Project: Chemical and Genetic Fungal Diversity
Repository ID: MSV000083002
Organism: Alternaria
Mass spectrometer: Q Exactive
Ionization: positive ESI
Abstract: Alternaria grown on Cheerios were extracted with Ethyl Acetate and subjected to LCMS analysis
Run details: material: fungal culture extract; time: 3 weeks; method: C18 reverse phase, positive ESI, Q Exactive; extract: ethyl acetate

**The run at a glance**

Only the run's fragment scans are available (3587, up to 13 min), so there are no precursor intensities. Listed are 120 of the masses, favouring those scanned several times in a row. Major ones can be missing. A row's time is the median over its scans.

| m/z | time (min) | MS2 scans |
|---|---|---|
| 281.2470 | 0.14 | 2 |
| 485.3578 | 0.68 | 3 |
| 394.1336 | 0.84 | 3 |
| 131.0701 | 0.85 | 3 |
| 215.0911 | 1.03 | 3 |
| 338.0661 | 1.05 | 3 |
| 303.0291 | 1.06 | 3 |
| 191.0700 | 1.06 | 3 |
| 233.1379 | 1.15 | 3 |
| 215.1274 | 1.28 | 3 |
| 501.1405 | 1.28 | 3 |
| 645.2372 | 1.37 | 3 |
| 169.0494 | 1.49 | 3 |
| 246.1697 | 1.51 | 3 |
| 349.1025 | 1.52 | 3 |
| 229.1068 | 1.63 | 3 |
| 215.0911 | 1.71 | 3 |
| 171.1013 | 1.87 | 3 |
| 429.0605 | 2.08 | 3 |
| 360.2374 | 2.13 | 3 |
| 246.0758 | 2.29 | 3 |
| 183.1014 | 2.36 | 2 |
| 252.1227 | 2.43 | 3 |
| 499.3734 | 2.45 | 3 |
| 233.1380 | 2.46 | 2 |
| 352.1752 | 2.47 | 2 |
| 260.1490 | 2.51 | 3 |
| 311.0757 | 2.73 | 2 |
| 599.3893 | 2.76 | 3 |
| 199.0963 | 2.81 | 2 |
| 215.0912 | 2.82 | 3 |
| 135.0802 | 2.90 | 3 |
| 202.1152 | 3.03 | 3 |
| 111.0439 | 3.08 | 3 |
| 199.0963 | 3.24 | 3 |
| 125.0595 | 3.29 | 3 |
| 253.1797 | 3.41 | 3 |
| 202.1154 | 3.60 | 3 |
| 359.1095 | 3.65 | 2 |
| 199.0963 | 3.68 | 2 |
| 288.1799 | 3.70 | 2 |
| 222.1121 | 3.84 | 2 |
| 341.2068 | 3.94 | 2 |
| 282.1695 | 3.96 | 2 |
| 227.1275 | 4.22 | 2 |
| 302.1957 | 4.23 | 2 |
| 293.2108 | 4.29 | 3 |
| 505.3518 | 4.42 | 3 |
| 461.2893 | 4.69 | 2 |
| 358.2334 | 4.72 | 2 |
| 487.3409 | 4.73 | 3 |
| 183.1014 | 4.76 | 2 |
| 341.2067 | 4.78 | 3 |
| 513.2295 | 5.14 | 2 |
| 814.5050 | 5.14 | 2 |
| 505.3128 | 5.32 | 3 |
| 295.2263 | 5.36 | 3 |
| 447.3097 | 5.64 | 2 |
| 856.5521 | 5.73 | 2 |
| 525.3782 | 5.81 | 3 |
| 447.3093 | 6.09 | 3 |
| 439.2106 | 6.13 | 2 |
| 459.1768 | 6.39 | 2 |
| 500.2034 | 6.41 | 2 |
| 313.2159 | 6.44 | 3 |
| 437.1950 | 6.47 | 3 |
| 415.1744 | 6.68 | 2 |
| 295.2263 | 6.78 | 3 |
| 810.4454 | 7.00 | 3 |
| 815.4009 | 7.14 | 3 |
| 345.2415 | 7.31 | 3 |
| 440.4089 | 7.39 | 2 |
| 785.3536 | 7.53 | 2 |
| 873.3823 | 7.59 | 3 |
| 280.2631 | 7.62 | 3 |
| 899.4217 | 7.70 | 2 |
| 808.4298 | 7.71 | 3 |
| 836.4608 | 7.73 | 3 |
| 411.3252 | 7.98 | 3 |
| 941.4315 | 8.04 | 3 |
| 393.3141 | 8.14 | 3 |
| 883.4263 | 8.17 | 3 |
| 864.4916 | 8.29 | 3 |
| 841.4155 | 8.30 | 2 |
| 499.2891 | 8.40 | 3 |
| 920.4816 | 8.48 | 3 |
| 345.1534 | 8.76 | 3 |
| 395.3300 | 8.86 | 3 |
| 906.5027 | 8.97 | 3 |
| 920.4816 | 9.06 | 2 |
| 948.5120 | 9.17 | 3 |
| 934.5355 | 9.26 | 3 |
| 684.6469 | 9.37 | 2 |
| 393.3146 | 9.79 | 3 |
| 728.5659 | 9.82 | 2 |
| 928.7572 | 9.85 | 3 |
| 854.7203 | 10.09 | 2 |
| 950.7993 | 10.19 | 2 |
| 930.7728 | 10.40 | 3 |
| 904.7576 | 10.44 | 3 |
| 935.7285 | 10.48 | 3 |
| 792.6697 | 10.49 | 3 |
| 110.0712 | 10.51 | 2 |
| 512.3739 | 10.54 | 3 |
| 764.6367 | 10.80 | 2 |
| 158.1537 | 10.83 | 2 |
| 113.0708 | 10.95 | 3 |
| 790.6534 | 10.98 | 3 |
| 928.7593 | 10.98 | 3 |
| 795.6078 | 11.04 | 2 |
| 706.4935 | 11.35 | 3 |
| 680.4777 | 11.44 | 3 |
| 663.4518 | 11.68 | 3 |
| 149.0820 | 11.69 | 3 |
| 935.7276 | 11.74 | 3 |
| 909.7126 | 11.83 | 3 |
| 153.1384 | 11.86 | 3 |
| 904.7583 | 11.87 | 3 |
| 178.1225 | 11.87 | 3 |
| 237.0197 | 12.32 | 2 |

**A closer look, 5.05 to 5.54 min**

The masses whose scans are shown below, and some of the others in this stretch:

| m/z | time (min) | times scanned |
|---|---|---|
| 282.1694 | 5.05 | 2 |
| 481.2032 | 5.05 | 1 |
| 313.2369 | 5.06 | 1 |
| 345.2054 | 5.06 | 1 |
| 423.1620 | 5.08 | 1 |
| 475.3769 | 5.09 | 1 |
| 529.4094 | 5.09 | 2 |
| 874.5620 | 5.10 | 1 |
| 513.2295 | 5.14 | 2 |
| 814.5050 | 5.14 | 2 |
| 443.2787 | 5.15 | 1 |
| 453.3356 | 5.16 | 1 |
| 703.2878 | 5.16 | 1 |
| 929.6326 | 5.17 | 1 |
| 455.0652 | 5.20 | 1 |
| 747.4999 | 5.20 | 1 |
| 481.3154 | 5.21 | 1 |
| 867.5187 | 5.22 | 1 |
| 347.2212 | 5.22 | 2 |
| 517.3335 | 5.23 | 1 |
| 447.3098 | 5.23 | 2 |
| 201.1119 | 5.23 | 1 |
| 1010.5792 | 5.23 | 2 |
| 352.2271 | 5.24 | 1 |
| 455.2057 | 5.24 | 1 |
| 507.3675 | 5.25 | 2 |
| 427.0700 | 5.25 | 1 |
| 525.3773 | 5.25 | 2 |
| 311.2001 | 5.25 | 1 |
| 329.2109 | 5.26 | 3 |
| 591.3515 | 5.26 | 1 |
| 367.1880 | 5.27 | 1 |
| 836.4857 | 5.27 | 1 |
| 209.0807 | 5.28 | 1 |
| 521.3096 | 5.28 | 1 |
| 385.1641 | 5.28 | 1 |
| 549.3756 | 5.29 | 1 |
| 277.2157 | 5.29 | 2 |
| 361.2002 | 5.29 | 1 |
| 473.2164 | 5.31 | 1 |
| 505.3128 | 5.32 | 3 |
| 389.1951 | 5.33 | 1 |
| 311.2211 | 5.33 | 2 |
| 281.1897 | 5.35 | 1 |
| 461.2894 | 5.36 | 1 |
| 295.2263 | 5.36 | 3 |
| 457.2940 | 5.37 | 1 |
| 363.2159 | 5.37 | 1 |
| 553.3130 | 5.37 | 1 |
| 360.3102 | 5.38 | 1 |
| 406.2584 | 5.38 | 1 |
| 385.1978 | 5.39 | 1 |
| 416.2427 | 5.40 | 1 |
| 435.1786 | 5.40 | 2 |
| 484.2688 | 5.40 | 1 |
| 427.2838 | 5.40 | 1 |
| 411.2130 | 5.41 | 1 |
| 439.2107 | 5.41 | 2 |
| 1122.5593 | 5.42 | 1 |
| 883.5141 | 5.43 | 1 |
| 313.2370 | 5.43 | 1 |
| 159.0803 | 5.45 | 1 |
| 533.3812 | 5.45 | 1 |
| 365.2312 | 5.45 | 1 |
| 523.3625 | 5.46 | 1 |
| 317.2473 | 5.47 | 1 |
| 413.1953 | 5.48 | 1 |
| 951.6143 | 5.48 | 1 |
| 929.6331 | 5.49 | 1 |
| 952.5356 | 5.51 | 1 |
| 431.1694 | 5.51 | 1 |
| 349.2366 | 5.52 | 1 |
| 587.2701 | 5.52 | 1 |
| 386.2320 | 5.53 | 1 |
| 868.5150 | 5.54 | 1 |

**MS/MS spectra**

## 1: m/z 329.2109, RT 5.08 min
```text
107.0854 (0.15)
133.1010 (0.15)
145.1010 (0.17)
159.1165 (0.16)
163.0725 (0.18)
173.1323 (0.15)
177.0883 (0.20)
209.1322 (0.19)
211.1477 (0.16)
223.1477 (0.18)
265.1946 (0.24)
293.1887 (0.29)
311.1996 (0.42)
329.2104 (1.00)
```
Peaks explained: 311.1996 C21H27O2+, 293.1887 C21H25O+, 265.1946 C20H25+, 223.1477 C17H19+, 209.1322 C16H17+, 145.1010 C11H13+. Level 3: related to the [M+H]+ ion of 3,8,12,16-tetramethyl-7,18-dioxatricyclo[13.3.0.06,8]octadeca-2,11,15-trien-17-one, CC1=CCCC2(C)OC2CCC(C)=CC2OC(=O)C(C)=C2CC1, with +C (+12.0000 Da). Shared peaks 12, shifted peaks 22. So [M+H]+ of C21H28O3. The scaffold is a hypothesis.

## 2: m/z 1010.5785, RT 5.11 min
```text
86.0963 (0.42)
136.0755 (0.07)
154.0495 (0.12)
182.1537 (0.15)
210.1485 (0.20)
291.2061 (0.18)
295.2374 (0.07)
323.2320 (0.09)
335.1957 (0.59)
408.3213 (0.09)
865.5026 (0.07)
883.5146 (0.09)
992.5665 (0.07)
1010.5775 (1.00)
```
Neutral losses: H2O to 992.5665. Small ions: 154.0495 C7H8NO3+, 136.0755 C8H10NO+, 86.0963 C5H12N+. Often a marker: 86.0963 (leucine or isoleucine immonium); isomers are possible.

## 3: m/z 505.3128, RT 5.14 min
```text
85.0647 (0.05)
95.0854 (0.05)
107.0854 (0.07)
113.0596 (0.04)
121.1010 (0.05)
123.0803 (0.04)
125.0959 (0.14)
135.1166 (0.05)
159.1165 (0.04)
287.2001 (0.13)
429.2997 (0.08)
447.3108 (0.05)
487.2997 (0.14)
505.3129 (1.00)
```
Fragments: 429.2997 C27H41O4+, 287.2001 C19H27O2+, 125.0959 C8H13O+. C27H46NaO7+; most likely C27H46O7 as [M+Na]+. No structure assigned.

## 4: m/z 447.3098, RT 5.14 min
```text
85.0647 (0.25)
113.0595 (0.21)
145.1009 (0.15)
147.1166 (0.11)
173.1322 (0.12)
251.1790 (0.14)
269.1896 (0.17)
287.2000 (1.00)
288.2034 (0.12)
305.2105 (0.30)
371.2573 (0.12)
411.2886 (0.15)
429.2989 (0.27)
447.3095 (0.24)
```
Fragments: 305.2105 C19H29O3+, 287.2000 C19H27O2+. The ion is C27H43O5+.

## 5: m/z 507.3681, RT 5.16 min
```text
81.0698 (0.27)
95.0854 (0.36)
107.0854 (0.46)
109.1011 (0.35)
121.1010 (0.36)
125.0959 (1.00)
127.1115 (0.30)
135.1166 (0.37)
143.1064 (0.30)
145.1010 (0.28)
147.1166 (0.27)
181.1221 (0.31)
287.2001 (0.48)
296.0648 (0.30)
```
Assigned product ions: 287.2001 C19H27O2+, 135.1166 C10H15+, 125.0959 C8H13O+, 109.1011 C8H13+, 107.0854 C8H11+, 95.0854 C7H11+. The ion is C30H51O6+.

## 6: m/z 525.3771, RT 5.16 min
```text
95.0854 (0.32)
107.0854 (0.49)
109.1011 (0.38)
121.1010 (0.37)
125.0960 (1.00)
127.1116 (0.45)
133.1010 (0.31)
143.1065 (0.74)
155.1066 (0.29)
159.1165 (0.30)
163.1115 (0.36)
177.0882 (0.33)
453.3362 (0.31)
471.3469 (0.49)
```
Assigned ions: 471.3469 C30H47O4+, 143.1065 C8H15O2+, 125.0960 C8H13O+, 107.0854 C8H11+. C30H53O7+; most likely C30H52O7 as [M+H]+. No structure assigned.
Ranked candidates for C30H52O7 [M+H]+: Pseudodehydrothyrsiferol, C=C(CCC(O)C1(C)CCC(C(C)(C)O)O1)C1CCC2OC(C3(C)CCC(C(C)(C)O)O3)CCC2(C)O1, p=0.08; CC(CO)C1CCC(C)(C2CCC(C)(C3CCC(C4(C)CCC(C5(C)CCC(C(C)(C)O)O5)O4)O3)O2)O1, p=0.03; none of these, p=0.89

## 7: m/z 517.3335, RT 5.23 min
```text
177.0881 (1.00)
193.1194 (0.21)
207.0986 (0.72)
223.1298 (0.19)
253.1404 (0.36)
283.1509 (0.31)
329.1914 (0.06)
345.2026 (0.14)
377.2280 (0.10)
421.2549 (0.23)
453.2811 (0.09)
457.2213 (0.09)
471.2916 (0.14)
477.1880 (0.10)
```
Neutral losses: C2H6O to 471.2916.

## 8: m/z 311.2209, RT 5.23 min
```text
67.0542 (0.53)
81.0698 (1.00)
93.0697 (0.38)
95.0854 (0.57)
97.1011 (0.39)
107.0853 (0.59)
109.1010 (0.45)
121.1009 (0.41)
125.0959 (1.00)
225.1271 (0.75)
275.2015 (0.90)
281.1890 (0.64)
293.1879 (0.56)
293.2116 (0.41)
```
Peaks explained: 125.0959 C8H13O+, 107.0853 C8H11+, 81.0698 C6H9+. The ion is C18H31O4+.

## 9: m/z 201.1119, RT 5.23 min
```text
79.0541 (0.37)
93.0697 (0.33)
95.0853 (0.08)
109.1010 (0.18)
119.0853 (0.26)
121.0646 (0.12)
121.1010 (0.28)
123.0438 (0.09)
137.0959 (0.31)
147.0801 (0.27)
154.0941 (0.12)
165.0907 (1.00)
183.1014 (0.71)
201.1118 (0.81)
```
Assigned product ions: 183.1014 C10H15O3+, 165.0907 C10H13O2+, 93.0697 C7H9+, 79.0541 C6H7+. The ion is C10H17O4+.

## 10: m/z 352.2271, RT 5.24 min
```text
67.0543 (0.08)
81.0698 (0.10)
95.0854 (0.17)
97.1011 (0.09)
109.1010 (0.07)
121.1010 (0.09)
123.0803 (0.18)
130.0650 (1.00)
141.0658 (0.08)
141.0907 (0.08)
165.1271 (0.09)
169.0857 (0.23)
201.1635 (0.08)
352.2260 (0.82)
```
Fragments: 165.1271 C11H17O+, 130.0650 C9H8N+, 123.0803 C8H11O+, 97.1011 C7H13+, 95.0854 C7H11+, 81.0698 C6H9+. Tentative composition C23H30NO2+.

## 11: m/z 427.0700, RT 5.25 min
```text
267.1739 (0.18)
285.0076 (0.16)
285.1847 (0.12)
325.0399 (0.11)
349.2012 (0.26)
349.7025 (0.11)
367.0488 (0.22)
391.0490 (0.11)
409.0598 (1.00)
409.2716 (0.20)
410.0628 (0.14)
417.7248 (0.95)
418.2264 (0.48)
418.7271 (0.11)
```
Neutral losses: H2O to 409.0598, 2 H2O to 391.0490, C2H4O2 to 367.0488.

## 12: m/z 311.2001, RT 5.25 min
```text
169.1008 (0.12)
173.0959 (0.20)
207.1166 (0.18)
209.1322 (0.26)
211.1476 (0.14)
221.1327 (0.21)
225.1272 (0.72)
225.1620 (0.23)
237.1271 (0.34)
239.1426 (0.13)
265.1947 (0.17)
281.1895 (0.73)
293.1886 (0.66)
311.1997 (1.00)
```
Fragment formulas: 293.1886 C21H25O+, 281.1895 C20H25O+, 237.1271 C17H17O+, 225.1272 C16H17O+, 221.1327 C17H17+, 209.1322 C16H17+. The ion is C21H27O2+.

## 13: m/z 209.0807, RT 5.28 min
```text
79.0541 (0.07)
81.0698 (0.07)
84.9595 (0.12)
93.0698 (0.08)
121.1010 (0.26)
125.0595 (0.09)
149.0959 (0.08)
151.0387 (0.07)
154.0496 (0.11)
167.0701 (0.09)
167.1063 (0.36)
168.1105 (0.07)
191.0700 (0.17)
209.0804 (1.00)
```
Peaks explained: 191.0700 C11H11O3+, 167.0701 C9H11O3+, 125.0595 C7H9O2+, 93.0698 C7H9+, 81.0698 C6H9+, 79.0541 C6H7+. C11H13O4+; most likely C11H12O4 as [M+H]+. No structure assigned.

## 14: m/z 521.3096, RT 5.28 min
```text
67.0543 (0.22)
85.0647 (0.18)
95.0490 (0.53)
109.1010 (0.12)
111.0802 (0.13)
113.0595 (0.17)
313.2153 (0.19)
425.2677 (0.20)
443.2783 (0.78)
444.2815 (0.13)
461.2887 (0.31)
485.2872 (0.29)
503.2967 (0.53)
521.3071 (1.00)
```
Assigned product ions: 443.2783 C27H39O5+, 95.0490 C6H7O+. The ion is C29H45O8+.

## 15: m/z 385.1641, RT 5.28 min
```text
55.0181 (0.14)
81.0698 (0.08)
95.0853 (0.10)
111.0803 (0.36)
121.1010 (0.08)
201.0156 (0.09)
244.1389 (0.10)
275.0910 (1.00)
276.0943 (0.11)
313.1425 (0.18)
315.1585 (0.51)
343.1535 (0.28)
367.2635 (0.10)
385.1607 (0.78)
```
Formula candidates: C22H25O6+ 0.79. Assuming C22H25O6+: fragments: 315.1585 C19H23O4+, 275.0910 C15H15O5+, 111.0803 C7H11O+. Neutral losses: C2H2O to 343.1535.

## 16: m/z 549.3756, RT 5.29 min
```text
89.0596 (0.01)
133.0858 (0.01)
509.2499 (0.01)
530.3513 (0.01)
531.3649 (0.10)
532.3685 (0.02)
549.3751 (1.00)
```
C30H54NaO7+; most likely C30H54O7 as [M+Na]+. No structure assigned.
Ranked candidates for C30H54O7 [M+Na]+: CC(=CCCC=C(C)CC(O)C(O)C1(C)CCC(C(C)(C)O)O1)CCC(O)C1(C)CCC(C(C)(C)O)O1 (in silico), p=0.04; CC(C)C(CCC(C)C1CC(O)C2C1(C)CCC1C2(O)CC(O)C2(O)CC(O)CCC12C)C(O)C(C)O, p=0.04; CC(=CCCC(C)(O)C(O)CCC(C)=CCCC=C(C)CC(O)C(O)C(C)(O)CCC=C(C)CO)CO (in silico), p=0.03; none of these, p=0.89

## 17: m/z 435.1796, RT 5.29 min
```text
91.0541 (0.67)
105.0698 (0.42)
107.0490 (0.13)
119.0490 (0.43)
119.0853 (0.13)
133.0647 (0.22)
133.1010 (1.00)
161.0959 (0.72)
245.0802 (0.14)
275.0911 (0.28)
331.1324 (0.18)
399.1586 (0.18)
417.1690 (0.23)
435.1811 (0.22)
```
Fragment formulas: 161.0959 C11H13O+, 133.1010 C10H13+, 119.0490 C8H7O+, 91.0541 C7H7+. Tentative composition C26H27O6+.

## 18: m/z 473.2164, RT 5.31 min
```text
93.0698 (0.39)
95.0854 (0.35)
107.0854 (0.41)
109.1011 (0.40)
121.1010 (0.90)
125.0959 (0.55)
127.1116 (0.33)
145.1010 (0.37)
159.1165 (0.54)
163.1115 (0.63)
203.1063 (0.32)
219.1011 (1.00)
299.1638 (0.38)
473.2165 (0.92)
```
Fragment formulas: 219.1011 C13H15O3+, 163.1115 C11H15O+. Tentative composition C26H33O8+.

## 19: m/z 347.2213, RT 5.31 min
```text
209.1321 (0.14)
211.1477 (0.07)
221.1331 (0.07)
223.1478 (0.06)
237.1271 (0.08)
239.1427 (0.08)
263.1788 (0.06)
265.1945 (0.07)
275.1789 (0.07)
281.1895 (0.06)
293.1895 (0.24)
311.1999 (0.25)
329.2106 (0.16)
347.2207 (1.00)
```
Peaks explained: 311.1999 C21H27O2+, 293.1895 C21H25O+. The ion is C21H31O4+.
Ranked candidates for C21H30O4 [M+H]+: Corticosterone, CC12CCC(=O)C=C1CCC1C2C(O)CC2(C)C(C(=O)CO)CCC12, p=0.10; none of these, p=0.90

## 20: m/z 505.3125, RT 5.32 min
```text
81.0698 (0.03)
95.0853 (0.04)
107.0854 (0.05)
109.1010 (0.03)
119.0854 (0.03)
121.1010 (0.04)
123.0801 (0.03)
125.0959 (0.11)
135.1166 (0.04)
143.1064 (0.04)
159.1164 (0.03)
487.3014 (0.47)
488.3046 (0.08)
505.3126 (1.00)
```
Peaks explained: 487.3014 C27H44NaO6+, 125.0959 C8H13O+. C27H46NaO7+; most likely C27H46O7 as [M+Na]+. No structure assigned.

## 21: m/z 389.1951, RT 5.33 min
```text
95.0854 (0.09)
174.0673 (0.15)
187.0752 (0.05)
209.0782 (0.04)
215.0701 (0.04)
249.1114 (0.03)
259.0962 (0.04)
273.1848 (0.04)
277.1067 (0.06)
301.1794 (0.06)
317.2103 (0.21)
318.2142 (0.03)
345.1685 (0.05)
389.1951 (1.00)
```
Assigned ions: 317.2103 C20H29O3+, 301.1794 C19H25O3+, 277.1067 C15H17O5+, 95.0854 C7H11+. The ion is C22H29O6+.

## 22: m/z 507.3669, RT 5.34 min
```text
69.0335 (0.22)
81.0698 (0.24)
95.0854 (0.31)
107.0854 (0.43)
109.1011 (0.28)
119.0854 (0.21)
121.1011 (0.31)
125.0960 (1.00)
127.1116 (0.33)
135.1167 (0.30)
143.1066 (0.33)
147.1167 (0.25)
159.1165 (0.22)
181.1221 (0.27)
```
Appears at about the same time as scan 6, and together they fit one molecule, C30H52O7, as [M+H]+ there and [M+H-H2O]+ here. That would make the ion C30H51O6+.

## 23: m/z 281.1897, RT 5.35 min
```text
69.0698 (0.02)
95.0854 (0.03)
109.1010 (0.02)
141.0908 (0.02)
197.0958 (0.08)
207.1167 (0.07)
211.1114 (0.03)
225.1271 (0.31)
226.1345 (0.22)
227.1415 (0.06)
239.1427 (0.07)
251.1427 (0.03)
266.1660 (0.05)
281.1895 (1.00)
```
Assigned ions: 225.1271 C16H17O+, 197.0958 C14H13O+. The ion is C20H25O+.

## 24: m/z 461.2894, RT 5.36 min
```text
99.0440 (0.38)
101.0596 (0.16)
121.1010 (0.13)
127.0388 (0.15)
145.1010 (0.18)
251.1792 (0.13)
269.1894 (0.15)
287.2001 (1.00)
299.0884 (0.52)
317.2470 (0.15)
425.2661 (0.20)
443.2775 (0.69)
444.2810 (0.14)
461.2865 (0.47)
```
Assigned ions: 443.2775 C27H39O5+, 317.2470 C21H33O2+, 287.2001 C19H27O2+, 145.1010 C11H13+, 101.0596 C5H9O2+, 99.0440 C5H7O2+. C27H41O6+; most likely C27H40O6 as [M+H]+. No structure assigned.

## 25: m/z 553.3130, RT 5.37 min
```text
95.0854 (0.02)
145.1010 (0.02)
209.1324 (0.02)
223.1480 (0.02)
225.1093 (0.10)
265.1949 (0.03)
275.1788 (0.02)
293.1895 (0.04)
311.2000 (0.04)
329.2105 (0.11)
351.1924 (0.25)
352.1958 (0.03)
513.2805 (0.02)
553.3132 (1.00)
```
Formula candidates: C31H46NaO7+ 0.22. Small ions: 145.1010 C11H13+, 95.0854 C7H11+.

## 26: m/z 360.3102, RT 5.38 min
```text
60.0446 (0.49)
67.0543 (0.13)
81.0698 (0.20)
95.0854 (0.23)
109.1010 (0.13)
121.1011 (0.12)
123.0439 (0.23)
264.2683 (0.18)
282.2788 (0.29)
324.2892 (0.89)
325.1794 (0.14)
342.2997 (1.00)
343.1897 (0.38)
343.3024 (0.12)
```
C20H42NO4+; most likely C20H41NO4 as [M+H]+. No structure assigned.

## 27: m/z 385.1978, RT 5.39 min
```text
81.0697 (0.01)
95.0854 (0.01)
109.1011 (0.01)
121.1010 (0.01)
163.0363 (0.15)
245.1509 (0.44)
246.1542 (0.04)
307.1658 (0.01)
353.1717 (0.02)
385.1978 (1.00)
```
Assigned ions: 245.1509 C14H22NaO2+, 163.0363 C7H8NaO3+. C21H30NaO5+; most likely C21H30O5 as [M+Na]+. No structure assigned.
Ranked candidates for C21H30O5 [M+Na]+: Talarolutin A, CC1CC(=O)C2=C(O1)OC1(C)CCC3C(C)(C)C(O)CC(=O)C3(C)C1C2, p=0.06; CC1CC(=O)C2=C(O1)OC1(C)CCC3(O)C(C)(C)CCC(=O)C3(C)C1C2, p=0.04; none of these, p=0.90

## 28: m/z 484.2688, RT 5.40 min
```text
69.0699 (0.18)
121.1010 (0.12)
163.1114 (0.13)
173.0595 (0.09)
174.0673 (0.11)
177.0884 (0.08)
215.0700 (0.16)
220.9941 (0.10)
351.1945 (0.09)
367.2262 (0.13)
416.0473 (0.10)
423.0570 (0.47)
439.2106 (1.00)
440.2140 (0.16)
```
The ion is C28H38NO6+. This scan alone may not settle the call.

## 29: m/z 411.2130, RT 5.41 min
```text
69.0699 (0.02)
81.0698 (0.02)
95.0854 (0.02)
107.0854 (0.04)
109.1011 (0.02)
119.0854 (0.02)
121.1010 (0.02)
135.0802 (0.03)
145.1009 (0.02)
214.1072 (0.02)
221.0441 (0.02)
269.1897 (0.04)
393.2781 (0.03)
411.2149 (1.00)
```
C23H32NaO5+; most likely C23H32O5 as [M+Na]+. No structure assigned. This scan alone may not settle the call.
Ranked candidates for C23H32O5 [M+Na]+: Tricycloalternarene b, CC(=O)OCC(C)=CCCC(C)C1=CCC2(C)OC3=C(CC12)C(=O)C(O)CC3, p=0.10; none of these, p=0.90

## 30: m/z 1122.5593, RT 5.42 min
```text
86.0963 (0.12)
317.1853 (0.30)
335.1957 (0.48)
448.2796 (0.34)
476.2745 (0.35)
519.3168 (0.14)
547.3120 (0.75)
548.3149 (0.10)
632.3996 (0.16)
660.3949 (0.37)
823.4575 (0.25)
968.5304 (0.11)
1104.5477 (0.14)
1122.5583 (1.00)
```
Neutral losses: H2O to 1104.5477. Small ions: 86.0963 C5H12N+. Often a marker: 86.0963 (leucine or isoleucine immonium); isomers are possible.

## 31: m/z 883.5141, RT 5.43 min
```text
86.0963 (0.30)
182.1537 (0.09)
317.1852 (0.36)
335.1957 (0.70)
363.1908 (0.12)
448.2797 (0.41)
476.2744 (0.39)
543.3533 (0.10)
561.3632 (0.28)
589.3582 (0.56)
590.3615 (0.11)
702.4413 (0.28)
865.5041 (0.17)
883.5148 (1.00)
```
Neutral losses: H2O to 865.5041. Small ions: 86.0963 C5H12N+. Often a marker: 86.0963 (leucine or isoleucine immonium); isomers are possible.

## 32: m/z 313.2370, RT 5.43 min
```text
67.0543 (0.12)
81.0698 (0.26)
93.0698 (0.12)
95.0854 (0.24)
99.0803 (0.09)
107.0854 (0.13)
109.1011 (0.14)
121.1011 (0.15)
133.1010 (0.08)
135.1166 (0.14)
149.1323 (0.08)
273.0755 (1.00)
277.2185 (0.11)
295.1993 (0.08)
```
Assigned ions: 135.1166 C10H15+, 109.1011 C8H13+, 107.0854 C8H11+, 95.0854 C7H11+, 93.0698 C7H9+, 81.0698 C6H9+. The ion is C18H33O4+.

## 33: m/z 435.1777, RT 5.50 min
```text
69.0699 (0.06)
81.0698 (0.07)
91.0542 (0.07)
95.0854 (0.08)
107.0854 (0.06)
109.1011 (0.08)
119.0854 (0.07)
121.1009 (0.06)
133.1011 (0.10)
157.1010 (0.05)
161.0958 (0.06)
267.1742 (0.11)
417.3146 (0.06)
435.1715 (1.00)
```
Formula candidates: C24H28NaO6+ 0.10. Small ions: 133.1011 C10H13+, 109.1011 C8H13+, 95.0854 C7H11+, 91.0542 C7H7+, 81.0698 C6H9+. Often a marker: 91.0542 (benzyl or tropylium); isomers are possible.

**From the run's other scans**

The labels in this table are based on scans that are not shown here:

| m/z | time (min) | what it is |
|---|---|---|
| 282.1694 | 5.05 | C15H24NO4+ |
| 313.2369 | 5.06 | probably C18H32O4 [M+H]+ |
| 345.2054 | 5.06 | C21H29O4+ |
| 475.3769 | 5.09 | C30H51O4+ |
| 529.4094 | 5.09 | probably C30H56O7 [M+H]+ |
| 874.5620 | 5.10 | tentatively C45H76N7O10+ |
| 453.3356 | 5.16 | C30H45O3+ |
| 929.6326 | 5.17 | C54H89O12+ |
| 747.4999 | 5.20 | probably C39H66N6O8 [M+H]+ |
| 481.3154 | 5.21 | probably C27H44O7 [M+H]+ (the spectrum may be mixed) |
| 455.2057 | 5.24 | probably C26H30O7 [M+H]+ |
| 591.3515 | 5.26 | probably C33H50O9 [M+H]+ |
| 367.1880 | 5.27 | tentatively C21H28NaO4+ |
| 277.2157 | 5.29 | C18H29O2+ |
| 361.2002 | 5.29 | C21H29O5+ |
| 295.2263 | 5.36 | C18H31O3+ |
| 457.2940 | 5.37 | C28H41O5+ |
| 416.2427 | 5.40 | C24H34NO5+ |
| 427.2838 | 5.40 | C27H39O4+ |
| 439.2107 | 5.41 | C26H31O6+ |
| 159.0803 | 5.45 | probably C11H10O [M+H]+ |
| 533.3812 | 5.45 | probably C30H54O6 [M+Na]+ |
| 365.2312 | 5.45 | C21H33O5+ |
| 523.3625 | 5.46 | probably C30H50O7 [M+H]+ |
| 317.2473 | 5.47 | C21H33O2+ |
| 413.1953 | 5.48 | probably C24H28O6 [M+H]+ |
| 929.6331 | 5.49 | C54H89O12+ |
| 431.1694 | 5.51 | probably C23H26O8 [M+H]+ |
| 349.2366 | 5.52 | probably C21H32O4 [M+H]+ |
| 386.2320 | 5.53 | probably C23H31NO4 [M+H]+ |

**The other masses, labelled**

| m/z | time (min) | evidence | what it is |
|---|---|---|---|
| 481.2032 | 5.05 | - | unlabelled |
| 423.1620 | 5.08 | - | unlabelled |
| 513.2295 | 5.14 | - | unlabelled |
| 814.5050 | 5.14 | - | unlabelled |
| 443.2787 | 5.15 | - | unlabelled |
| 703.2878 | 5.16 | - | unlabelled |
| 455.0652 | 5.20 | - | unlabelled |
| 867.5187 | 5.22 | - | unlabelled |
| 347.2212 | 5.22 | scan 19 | C21H31O4+ |
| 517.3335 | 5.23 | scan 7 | unlabelled |
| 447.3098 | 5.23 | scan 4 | C27H43O5+ |
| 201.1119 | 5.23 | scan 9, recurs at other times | C10H17O4+ (perhaps background, or a peak's tail) |
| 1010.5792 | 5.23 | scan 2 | unlabelled |
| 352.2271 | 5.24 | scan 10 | tentatively C23H30NO2+ |
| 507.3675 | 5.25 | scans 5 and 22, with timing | probably [M+H-H2O]+ of the molecule that gives 525.3773 (C30H52O7) |
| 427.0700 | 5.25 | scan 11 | unlabelled |
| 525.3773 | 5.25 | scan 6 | probably C30H52O7 [M+H]+ |
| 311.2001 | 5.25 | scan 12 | C21H27O2+ |
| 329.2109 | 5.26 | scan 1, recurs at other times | probably C21H28O3 [M+H]+ (perhaps background, or a peak's tail) |
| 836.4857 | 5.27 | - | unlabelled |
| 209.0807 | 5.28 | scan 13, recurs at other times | probably C11H12O4 [M+H]+ (perhaps background, or a peak's tail) |
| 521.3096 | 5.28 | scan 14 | C29H45O8+ |
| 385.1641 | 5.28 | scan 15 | unlabelled |
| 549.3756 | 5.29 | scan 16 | probably C30H54O7 [M+Na]+ |
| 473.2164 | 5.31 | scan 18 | tentatively C26H33O8+ |
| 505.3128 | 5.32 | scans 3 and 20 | probably C27H46O7 [M+Na]+ |
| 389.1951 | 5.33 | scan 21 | C22H29O6+ |
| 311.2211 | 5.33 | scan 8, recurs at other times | C18H31O4+ (perhaps background, or a peak's tail) |
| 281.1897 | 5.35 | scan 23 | C20H25O+ |
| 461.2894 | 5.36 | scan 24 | probably C27H40O6 [M+H]+ |
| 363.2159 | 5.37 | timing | probably [M+H]+ of the molecule that gives 385.1978 (C21H30O5) |
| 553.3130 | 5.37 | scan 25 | unlabelled |
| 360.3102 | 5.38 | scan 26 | probably C20H41NO4 [M+H]+ |
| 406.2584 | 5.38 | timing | probably [M+NH4]+ of the molecule that gives 411.2130 (C23H32O5) |
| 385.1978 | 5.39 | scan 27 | probably C21H30O5 [M+Na]+ |
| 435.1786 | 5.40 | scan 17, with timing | tentatively C26H27O6+, though it may just be [M+Na]+ of the molecule that gives 413.1953 (C24H28O6) |
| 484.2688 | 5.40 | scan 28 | probably C28H38NO6+ |
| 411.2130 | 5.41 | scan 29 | probably C23H32O5 [M+Na]+ |
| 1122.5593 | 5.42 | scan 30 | unlabelled |
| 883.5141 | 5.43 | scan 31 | unlabelled |
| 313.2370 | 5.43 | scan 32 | C18H33O4+ |
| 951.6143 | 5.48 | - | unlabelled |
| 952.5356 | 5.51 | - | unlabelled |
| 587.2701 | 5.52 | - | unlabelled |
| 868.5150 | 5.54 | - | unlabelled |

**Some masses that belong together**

- At 5.25 min, 2 masses probably come from one molecule, C30H52O7: 525.3773 [M+H]+ and 507.3675 [M+H-H2O]+.
- At 5.39 min, 2 masses probably come from one molecule, C21H30O5: 385.1978 [M+Na]+ and 363.2159 [M+H]+.
- At 5.41 min, 2 masses probably come from one molecule, C23H32O5: 411.2130 [M+Na]+ and 406.2584 [M+NH4]+.